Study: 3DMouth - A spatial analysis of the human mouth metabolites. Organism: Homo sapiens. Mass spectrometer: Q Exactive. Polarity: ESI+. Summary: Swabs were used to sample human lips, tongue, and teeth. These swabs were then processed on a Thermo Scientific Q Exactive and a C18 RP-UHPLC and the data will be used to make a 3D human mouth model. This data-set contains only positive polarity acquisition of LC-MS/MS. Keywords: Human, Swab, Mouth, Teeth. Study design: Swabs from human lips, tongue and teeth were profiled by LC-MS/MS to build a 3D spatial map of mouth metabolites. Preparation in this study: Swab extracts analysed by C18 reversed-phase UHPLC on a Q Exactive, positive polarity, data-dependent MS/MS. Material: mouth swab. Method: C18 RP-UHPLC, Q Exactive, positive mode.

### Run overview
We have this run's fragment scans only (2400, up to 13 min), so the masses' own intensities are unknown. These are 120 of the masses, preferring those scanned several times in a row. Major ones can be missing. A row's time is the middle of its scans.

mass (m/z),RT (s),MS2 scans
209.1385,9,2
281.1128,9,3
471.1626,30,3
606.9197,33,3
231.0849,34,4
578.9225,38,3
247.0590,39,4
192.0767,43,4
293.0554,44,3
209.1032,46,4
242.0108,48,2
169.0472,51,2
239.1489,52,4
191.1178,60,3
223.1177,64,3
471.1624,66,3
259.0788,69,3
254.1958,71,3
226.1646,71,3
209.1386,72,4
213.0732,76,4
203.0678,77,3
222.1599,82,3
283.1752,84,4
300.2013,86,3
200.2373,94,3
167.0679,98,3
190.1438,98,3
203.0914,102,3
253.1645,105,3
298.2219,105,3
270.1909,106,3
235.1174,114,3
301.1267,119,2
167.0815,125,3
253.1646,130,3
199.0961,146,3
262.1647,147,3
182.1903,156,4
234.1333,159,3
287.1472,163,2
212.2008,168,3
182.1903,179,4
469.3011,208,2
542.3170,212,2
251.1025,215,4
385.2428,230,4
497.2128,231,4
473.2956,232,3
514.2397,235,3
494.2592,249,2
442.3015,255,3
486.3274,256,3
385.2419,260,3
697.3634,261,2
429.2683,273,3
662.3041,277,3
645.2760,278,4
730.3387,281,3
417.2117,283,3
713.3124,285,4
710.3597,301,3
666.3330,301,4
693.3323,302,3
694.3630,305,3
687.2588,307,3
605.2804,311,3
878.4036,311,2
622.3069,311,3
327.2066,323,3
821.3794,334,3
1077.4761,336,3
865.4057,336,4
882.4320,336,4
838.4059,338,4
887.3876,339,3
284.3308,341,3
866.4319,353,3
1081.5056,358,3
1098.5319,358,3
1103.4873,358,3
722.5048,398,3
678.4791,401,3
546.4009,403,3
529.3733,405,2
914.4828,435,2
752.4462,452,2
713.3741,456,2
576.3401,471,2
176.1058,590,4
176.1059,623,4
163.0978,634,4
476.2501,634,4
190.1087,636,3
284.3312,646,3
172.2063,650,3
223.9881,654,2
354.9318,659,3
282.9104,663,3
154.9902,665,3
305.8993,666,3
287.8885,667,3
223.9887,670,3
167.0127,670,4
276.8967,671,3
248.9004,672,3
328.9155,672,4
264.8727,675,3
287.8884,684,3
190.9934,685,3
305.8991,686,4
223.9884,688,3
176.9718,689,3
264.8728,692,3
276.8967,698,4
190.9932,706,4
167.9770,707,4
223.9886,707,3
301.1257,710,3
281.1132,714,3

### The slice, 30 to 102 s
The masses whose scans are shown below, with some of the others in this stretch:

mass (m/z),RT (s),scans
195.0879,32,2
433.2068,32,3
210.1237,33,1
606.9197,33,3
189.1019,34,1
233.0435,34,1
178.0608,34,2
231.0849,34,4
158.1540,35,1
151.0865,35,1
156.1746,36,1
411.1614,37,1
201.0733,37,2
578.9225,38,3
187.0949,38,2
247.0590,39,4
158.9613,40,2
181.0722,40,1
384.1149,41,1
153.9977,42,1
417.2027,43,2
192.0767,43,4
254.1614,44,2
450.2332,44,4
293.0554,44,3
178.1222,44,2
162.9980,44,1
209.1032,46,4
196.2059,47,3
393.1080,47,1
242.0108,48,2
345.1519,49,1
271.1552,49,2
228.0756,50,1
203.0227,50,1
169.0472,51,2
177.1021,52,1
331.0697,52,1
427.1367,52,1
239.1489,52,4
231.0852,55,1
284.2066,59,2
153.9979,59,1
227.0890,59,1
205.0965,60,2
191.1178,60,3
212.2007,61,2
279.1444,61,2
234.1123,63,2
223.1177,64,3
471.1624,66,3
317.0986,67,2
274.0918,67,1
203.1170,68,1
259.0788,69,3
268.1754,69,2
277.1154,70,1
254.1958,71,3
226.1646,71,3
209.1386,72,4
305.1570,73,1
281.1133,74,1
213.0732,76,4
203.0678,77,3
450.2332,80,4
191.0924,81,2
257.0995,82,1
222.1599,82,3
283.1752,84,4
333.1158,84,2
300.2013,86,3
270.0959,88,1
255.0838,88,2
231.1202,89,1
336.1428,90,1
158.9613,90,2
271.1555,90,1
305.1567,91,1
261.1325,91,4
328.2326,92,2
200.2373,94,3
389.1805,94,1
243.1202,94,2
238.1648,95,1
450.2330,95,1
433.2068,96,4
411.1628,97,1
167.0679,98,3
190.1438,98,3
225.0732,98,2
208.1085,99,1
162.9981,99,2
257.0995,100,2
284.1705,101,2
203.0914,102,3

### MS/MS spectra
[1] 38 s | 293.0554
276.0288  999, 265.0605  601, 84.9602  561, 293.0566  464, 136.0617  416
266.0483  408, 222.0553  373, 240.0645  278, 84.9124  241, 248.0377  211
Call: Reads as iron adduct ion (FeC10H18N2O3Na+).

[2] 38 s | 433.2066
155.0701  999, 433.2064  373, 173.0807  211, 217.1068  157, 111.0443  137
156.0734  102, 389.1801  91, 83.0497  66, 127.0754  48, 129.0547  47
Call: [M+H]+ of C20H32O10; best candidate, uncertain: 1,4,7,14,17,20-hexaoxacyclohexacosane-8,13,21,26-tetrone, O=C1CCCCC(=O)OCCOCCOC(=O)CCCCC(=O)OCCOCCO1.
Annotated peaks:
  83.0497: C5H7O+
  111.0443: C6H7O2+
  127.0754: C7H11O2+
  129.0547: C6H9O3+
  173.0807: C8H13O4+
  217.1068: C10H17O5+
  389.1801: C18H29O9+ loss of C2H4O
  433.2064: C20H33O10+ (precursor)
Structure candidates for C20H32O10 [M+H]+, most likely first:
  1,4,7,14,17,20-hexaoxacyclohexacosane-8,13,21,26-tetrone, O=C1CCCCC(=O)OCCOCCOC(=O)CCCCC(=O)OCCOCCO1: 0.67
  not listed: 0.33

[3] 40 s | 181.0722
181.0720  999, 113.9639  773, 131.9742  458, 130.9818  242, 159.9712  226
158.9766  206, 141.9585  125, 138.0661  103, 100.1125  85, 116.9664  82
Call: C7H9N4O2+; most likely C7H8N4O2 as [M+H]+. No structure assigned. Some main peaks are unassigned, so the spectrum may be mixed.

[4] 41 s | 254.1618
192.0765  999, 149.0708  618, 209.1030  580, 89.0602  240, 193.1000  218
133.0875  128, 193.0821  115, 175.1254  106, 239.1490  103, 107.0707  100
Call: Neutral losses: C2H7N to 209.1030. By mass alone: 89.0602 C4H9O2+. Commonly read as 89.0602 (polyethylene glycol unit), though other structures fit. Formula: undetermined. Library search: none.

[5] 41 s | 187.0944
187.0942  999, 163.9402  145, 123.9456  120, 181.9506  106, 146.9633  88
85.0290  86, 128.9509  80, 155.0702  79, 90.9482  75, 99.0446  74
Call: Reads as inorganic or metal-containing ion.

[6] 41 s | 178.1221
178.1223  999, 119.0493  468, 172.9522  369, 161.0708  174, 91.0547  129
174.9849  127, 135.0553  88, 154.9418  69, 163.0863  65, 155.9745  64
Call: Tentative composition C11H16NO+.

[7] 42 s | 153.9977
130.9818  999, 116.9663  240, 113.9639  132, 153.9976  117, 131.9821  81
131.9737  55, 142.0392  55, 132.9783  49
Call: Reads as inorganic or metal-containing ion.

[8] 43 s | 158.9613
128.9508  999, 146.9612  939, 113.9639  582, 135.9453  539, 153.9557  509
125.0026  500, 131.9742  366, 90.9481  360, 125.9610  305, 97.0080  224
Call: Reads as salt cluster ion.

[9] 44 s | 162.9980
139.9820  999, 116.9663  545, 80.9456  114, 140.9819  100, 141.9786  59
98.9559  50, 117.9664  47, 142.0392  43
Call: Reads as inorganic or metal-containing ion.

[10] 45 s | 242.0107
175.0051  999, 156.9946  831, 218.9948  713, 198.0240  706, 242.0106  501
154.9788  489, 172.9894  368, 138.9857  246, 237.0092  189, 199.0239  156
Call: Reads as iron adduct ion (FeC8H12NO4+).

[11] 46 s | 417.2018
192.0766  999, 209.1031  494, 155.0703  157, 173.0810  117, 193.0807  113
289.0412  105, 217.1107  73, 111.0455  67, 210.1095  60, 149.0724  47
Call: Tentative composition C18H25N8O4+. This ion alone may not settle the call.
Annotated peaks:
  111.0455: C6H7O2+
  149.0724: C8H9N2O+
  192.0766: C9H10N3O2+
  209.1031: C9H13N4O2+
  210.1095: C7H12N7O+
  289.0412: C9H5N8O4+

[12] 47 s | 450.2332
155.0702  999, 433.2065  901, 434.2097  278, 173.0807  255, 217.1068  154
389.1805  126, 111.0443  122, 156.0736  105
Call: [M+NH4]+ of C20H32O10, probably 1,4,7,14,17,20-hexaoxacyclohexacosane-8,13,21,26-tetrone, O=C1CCCCC(=O)OCCOCCOC(=O)CCCCC(=O)OCCOCCO1. Likely class: Carboxylic acids and derivatives.
Annotated peaks:
  111.0443: C6H7O2+
  173.0807: C8H13O4+
  217.1068: C10H17O5+
  389.1805: C18H29O9+ loss of C2H7NO
  433.2065: C20H33O10+ loss of NH3
Structure candidates for C20H32O10 [M+NH4]+, most likely first:
  1,4,7,14,17,20-hexaoxacyclohexacosane-8,13,21,26-tetrone, O=C1CCCCC(=O)OCCOCCOC(=O)CCCCC(=O)OCCOCCO1: 0.74
  not listed: 0.26

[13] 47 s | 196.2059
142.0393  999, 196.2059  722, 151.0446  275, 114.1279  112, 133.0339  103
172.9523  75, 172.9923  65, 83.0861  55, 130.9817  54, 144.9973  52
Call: Tentative composition C13H26N+. This scan alone may not settle the call. Some main peaks are unassigned, so the spectrum may be mixed.

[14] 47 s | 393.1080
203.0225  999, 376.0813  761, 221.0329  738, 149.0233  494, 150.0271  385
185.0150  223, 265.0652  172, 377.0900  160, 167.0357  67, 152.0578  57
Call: Neutral losses: NH3 to 376.0813. Formula candidates: C13H21N4O8S+, score 0.27; C16H22N2NaO6S+, score 0.17; C16H17N4O8+, score 0.11. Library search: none.

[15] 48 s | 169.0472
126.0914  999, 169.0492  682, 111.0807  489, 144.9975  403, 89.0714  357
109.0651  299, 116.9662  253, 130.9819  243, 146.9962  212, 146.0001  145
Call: Tentative composition C6H10NaO4+. This scan alone may not settle the call. Some main peaks are unassigned, so the spectrum may be mixed.

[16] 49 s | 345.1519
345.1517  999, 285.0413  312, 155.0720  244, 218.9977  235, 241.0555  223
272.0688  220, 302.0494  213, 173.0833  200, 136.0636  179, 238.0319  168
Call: Tentative composition C14H26NaO8+. This ion alone may not settle the call. Some main peaks are unassigned, so the spectrum may be mixed.

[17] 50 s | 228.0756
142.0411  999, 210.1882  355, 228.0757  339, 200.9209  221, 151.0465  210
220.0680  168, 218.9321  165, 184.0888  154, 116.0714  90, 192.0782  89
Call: Tentative composition C10H11N3NaO2+. This ion alone may not settle the call.
Annotated peaks:
  151.0465: C5H8N2NaO2+ loss of C5H3N
  192.0782: C9H10N3O2+ loss of CHNa
  228.0757: C10H11N3NaO2+ (precursor)

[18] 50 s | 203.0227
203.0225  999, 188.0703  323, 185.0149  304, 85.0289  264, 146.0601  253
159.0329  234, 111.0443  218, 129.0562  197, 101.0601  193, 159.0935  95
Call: Neutral losses: CO2 to 159.0329. Formula: undetermined. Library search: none.

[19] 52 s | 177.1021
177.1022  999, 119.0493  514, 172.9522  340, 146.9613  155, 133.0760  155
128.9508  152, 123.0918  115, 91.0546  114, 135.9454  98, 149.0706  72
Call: C10H13N2O+; most likely C10H12N2O as [M+H]+. No structure assigned.
Annotated peaks:
  91.0546: C7H7+ loss of C3H6N2O
  119.0493: C8H7O+ loss of C2H6N2
  123.0918: C7H11N2+ loss of C3H2O
  149.0706: C8H9N2O+ loss of C2H4
  177.1022: C10H13N2O+ (precursor)
Structure candidates for C10H12N2O [M+H]+, most likely first:
  N-(3-amino-4-methylphenyl)prop-2-enamide, C=CC(=O)Nc1ccc(C)c(N)c1: 0.17
  not listed: 0.83

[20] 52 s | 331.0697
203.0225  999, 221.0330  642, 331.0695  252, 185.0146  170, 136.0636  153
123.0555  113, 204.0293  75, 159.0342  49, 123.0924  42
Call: Formula candidates: C12H16N2O7P+, score 0.25; C13H16ClN2O6+, score 0.10. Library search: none.

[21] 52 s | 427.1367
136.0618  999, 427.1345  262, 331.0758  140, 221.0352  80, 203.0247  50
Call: Tentative composition C18H28KO9+. This ion alone may not settle the call. Some main peaks are unassigned, so the spectrum may be mixed.

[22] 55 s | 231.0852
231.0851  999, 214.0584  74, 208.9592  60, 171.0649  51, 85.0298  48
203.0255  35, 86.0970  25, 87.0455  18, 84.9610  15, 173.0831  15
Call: C9H12N4NaO2+; most likely C9H12N4O2 as [M+Na]+. No structure assigned. This scan alone may not settle the call.
Annotated peaks:
  85.0298: C4H5O2+
  87.0455: C4H7O2+
  171.0649: C7H8N4Na+ loss of C2H4O2
  173.0831: C9H9N4+
  214.0584: C9H9N3NaO2+ loss of NH3
  231.0851: C9H12N4NaO2+ (precursor)

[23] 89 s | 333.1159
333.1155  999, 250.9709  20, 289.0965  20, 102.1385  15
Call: Tentative composition C12H22NaO9+. This scan alone may not settle the call.

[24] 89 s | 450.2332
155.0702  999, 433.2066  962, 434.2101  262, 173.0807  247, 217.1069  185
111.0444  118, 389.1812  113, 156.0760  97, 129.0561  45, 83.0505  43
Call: [M+NH4]+ of C20H32O10, probably 1,4,7,14,17,20-hexaoxacyclohexacosane-8,13,21,26-tetrone, O=C1CCCCC(=O)OCCOCCOC(=O)CCCCC(=O)OCCOCCO1. Likely class: Carboxylic acids and derivatives.
Annotated peaks:
  83.0505: C5H7O+
  111.0444: C6H7O2+
  129.0561: C6H9O3+
  173.0807: C8H13O4+
  217.1069: C10H17O5+
  389.1812: C18H29O9+ loss of C2H7NO
  433.2066: C20H33O10+ loss of NH3
Structure candidates for C20H32O10 [M+NH4]+, most likely first:
  1,4,7,14,17,20-hexaoxacyclohexacosane-8,13,21,26-tetrone, O=C1CCCCC(=O)OCCOCCOC(=O)CCCCC(=O)OCCOCCO1: 0.74
  not listed: 0.26

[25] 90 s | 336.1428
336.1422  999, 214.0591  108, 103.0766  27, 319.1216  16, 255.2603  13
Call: Tentative composition C16H19N5NaO2+. This scan alone may not settle the call.
Annotated peaks:
  103.0766: C5H11O2+
  214.0591: C9H9N3NaO2+
  336.1422: C16H19N5NaO2+ (precursor)

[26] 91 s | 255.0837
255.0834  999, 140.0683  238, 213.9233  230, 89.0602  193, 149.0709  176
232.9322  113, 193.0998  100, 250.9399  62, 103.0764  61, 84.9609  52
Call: Tentative composition C10H16NaO6+. This ion alone may not settle the call.

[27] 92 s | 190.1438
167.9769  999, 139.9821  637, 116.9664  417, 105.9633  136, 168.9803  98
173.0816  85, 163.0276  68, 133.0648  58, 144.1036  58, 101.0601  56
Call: Tentative composition C9H20NO3+. The call may need more than this one scan. Some main peaks are unassigned, so the spectrum may be mixed.

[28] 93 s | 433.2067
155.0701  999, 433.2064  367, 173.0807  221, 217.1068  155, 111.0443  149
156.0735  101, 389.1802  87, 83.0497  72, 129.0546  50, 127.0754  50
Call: [M+H]+ of C20H32O10; best candidate, uncertain: 1,4,7,14,17,20-hexaoxacyclohexacosane-8,13,21,26-tetrone, O=C1CCCCC(=O)OCCOCCOC(=O)CCCCC(=O)OCCOCCO1. Likely class: Carboxylic acids and derivatives.
Annotated peaks:
  83.0497: C5H7O+
  111.0443: C6H7O2+
  127.0754: C7H11O2+
  129.0546: C6H9O3+
  173.0807: C8H13O4+
  217.1068: C10H17O5+
  389.1802: C18H29O9+ loss of C2H4O
  433.2064: C20H33O10+ (precursor)
Structure candidates for C20H32O10 [M+H]+, most likely first:
  1,4,7,14,17,20-hexaoxacyclohexacosane-8,13,21,26-tetrone, O=C1CCCCC(=O)OCCOCCOC(=O)CCCCC(=O)OCCOCCO1: 0.67
  not listed: 0.33

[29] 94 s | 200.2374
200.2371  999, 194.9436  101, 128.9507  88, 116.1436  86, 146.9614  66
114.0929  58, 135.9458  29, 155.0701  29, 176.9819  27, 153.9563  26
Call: Tentative composition C13H30N+. This scan alone may not settle the call.

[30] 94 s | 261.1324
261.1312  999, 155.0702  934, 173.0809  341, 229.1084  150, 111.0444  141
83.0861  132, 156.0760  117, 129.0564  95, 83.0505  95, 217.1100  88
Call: Reads as magnesium adduct ion (MgC12H19N3O2+).

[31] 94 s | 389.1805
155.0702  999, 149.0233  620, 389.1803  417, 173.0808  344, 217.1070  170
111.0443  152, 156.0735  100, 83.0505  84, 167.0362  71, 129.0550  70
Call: [M+H]+ of C18H28O9; best candidate, uncertain: 1,4,7,14,17-pentaoxacyclotricosane-8,13,18,23-tetrone, O=C1CCCCC(=O)OCCOC(=O)CCCCC(=O)OCCOCCO1.
Annotated peaks:
  83.0505: C5H7O+
  111.0443: C6H7O2+
  129.0550: C6H9O3+
  149.0233: C8H5O3+
  167.0362: C8H7O4+
  173.0808: C8H13O4+
  217.1070: C10H17O5+
  389.1803: C18H29O9+ (precursor)
Structure candidates for C18H28O9 [M+H]+, most likely first:
  1,4,7,14,17-pentaoxacyclotricosane-8,13,18,23-tetrone, O=C1CCCCC(=O)OCCOC(=O)CCCCC(=O)OCCOCCO1: 0.65
  not listed: 0.35

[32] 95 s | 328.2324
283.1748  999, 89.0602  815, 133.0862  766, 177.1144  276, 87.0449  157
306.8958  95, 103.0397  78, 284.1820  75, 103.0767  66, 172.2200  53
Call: [M+NH4]+ of C14H30O7; best candidate, uncertain: CCOCCOCCOCCOCCOCCOCCO.
Annotated peaks:
  87.0449: C4H7O2+
  89.0602: C4H9O2+
  103.0397: C4H7O3+
  103.0767: C5H11O2+
  177.1144: C8H17O4+
  283.1748: C12H27O7+ loss of C2H7N
Structure candidates for C14H30O7 [M+NH4]+, most likely first:
  CCOCCOCCOCCOCCOCCOCCO: 0.61
  not listed: 0.39

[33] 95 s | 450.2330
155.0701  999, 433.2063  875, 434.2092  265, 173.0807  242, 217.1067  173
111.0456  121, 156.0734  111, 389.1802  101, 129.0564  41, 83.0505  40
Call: [M+NH4]+ of C20H32O10, probably 1,4,7,14,17,20-hexaoxacyclohexacosane-8,13,21,26-tetrone, O=C1CCCCC(=O)OCCOCCOC(=O)CCCCC(=O)OCCOCCO1. Likely class: Carboxylic acids and derivatives.
Annotated peaks:
  83.0505: C5H7O+
  111.0456: C6H7O2+
  129.0564: C6H9O3+
  173.0807: C8H13O4+
  217.1067: C10H17O5+
  389.1802: C18H29O9+ loss of C2H7NO
  433.2063: C20H33O10+ loss of NH3
Structure candidates for C20H32O10 [M+NH4]+, most likely first:
  1,4,7,14,17,20-hexaoxacyclohexacosane-8,13,21,26-tetrone, O=C1CCCCC(=O)OCCOCCOC(=O)CCCCC(=O)OCCOCCO1: 0.74
  not listed: 0.26

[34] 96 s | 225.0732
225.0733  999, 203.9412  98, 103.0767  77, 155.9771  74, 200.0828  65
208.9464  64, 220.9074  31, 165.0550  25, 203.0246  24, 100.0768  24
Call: Composition C9H14NaO5+; not identified further. This ion alone may not settle the call.

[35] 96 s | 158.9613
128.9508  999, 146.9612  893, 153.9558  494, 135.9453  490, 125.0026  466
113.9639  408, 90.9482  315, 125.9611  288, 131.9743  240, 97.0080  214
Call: Reads as salt cluster ion.

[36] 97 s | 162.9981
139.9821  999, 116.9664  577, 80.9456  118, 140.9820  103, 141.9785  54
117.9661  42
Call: Reads as inorganic or metal-containing ion.

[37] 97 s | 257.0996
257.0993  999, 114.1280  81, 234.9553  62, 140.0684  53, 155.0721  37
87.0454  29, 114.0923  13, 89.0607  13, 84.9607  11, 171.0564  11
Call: Tentative composition C10H18NaO6+. This ion alone may not settle the call.

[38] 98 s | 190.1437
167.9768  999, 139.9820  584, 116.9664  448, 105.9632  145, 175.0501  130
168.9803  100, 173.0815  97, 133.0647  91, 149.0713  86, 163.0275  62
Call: Tentative composition C9H20NO3+. The call may need more than this one scan. Some main peaks are unassigned, so the spectrum may be mixed.

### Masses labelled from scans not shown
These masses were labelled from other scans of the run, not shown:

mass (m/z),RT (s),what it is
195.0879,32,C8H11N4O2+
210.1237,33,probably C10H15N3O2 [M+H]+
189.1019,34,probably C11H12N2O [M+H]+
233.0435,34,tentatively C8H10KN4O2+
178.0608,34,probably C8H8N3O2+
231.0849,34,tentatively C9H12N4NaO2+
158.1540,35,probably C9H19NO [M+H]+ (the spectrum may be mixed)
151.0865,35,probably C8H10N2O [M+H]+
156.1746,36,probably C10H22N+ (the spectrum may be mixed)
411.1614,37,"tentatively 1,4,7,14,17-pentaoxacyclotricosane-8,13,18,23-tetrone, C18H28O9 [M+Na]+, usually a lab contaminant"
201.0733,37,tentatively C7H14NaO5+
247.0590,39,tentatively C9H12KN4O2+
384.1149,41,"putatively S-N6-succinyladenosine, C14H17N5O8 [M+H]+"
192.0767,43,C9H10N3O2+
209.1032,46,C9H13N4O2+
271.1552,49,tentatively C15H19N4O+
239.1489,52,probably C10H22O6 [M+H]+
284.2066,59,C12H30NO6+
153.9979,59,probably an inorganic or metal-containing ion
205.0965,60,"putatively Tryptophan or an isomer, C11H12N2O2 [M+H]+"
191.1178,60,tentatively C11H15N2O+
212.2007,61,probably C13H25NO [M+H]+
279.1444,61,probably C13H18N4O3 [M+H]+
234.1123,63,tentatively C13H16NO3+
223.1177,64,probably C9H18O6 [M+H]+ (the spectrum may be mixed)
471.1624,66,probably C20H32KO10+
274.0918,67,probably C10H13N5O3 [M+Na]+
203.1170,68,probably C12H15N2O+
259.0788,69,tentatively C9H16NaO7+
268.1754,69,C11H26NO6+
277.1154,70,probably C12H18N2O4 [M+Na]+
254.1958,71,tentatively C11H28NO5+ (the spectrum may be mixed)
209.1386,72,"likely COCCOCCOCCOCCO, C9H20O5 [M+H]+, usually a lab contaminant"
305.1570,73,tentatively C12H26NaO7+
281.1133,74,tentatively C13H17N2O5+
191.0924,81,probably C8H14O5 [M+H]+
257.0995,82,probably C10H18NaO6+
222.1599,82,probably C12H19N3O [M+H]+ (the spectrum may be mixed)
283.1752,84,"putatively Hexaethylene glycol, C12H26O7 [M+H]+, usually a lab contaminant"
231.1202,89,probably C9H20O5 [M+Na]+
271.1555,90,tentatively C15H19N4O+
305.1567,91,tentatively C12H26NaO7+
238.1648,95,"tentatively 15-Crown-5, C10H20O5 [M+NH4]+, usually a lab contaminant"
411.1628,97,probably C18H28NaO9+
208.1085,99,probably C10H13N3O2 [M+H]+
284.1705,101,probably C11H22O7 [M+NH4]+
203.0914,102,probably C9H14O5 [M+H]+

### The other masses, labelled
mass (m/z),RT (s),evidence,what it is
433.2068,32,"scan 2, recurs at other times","tentatively 1,4,7,14,17,20-hexaoxacyclohexacosane-8,13,21,26-tetrone, C20H32O10 [M+H]+, usually a lab contaminant (perhaps background, or a peak's tail)"
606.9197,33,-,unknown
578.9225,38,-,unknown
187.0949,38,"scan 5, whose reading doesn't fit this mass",unknown
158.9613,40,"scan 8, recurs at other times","probably a salt cluster ion (perhaps background, or a peak's tail)"
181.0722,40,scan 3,probably C7H8N4O2 [M+H]+ (the spectrum may be mixed)
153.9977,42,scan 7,probably an inorganic or metal-containing ion
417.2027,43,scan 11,tentatively C18H25N8O4+
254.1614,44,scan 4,unknown
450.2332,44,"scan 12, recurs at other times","likely 1,4,7,14,17,20-hexaoxacyclohexacosane-8,13,21,26-tetrone, C20H32O10 [M+NH4]+, usually a lab contaminant (perhaps background, or a peak's tail)"
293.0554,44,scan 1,probably an iron adduct ion
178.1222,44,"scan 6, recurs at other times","tentatively C11H16NO+ (perhaps background, or a peak's tail)"
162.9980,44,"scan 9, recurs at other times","probably an inorganic or metal-containing ion (perhaps background, or a peak's tail)"
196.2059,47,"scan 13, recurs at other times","tentatively C13H26N+ (the spectrum may be mixed) (perhaps background, or a peak's tail)"
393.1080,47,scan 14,unknown
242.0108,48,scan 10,probably an iron adduct ion
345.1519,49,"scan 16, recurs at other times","tentatively C14H26NaO8+ (the spectrum may be mixed) (perhaps background, or a peak's tail)"
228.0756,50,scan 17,tentatively C10H11N3NaO2+
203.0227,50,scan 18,unknown
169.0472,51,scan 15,tentatively C6H10NaO4+ (the spectrum may be mixed)
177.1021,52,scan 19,probably C10H12N2O [M+H]+
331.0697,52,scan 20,unknown
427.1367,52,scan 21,tentatively C18H28KO9+ (the spectrum may be mixed)
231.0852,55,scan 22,probably C9H12N4O2 [M+Na]+
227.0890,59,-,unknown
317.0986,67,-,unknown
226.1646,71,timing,"probably [M+NH4]+ of the molecule that gives 209.1386 (likely COCCOCCOCCOCCO), usually a lab contaminant"
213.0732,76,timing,probably [M+Na]+ of the molecule that gives 191.0924 (C8H14O5)
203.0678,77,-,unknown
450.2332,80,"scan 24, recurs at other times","likely 1,4,7,14,17,20-hexaoxacyclohexacosane-8,13,21,26-tetrone, C20H32O10 [M+NH4]+, usually a lab contaminant (perhaps background, or a peak's tail)"
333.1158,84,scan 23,tentatively C12H22NaO9+
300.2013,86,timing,"probably [M+NH4]+ of the molecule that gives 283.1752 (putatively Hexaethylene glycol), usually a lab contaminant"
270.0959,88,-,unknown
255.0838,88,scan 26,tentatively C10H16NaO6+
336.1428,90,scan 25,tentatively C16H19N5NaO2+
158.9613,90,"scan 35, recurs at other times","probably a salt cluster ion (perhaps background, or a peak's tail)"
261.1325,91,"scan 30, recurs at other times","probably a magnesium adduct ion (perhaps background, or a peak's tail)"
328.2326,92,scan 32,"tentatively CCOCCOCCOCCOCCOCCOCCO, C14H30O7 [M+NH4]+, usually a lab contaminant"
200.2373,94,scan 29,tentatively C13H30N+
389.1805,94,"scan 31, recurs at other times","tentatively 1,4,7,14,17-pentaoxacyclotricosane-8,13,18,23-tetrone, C18H28O9 [M+H]+, usually a lab contaminant (perhaps background, or a peak's tail)"
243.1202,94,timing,"probably [M+Na]+ of the molecule that gives 238.1648 (tentatively 15-Crown-5), usually a lab contaminant"
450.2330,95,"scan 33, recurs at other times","likely 1,4,7,14,17,20-hexaoxacyclohexacosane-8,13,21,26-tetrone, C20H32O10 [M+NH4]+, usually a lab contaminant (perhaps background, or a peak's tail)"
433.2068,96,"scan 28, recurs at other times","tentatively 1,4,7,14,17,20-hexaoxacyclohexacosane-8,13,21,26-tetrone, C20H32O10 [M+H]+, usually a lab contaminant (perhaps background, or a peak's tail)"
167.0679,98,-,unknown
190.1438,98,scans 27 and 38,tentatively C9H20NO3+ (the spectrum may be mixed)
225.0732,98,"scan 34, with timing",probably [M+Na]+ of the molecule that gives 203.0914 (C9H14O5)
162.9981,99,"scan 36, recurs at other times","probably an inorganic or metal-containing ion (perhaps background, or a peak's tail)"
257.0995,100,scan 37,tentatively C10H18NaO6+

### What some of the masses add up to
- At 72 s, 2 masses probably come from one molecule, likely COCCOCCOCCOCCO (C9H20O5), usually a lab contaminant: 209.1386 [M+H]+ and 226.1646 [M+NH4]+.
- At 81 s, 2 masses probably come from one molecule, C8H14O5: 191.0924 [M+H]+ and 213.0732 [M+Na]+.
- At 84 s, 2 masses probably come from one molecule, putatively Hexaethylene glycol (C12H26O7), usually a lab contaminant: 283.1752 [M+H]+ and 300.2013 [M+NH4]+.
- At 95 s, 2 masses probably come from one molecule, tentatively 15-Crown-5 (C10H20O5), usually a lab contaminant: 238.1648 [M+NH4]+ and 243.1202 [M+Na]+.
- At 102 s, 2 masses probably come from one molecule, C9H14O5: 203.0914 [M+H]+ and 225.0732 [M+Na]+.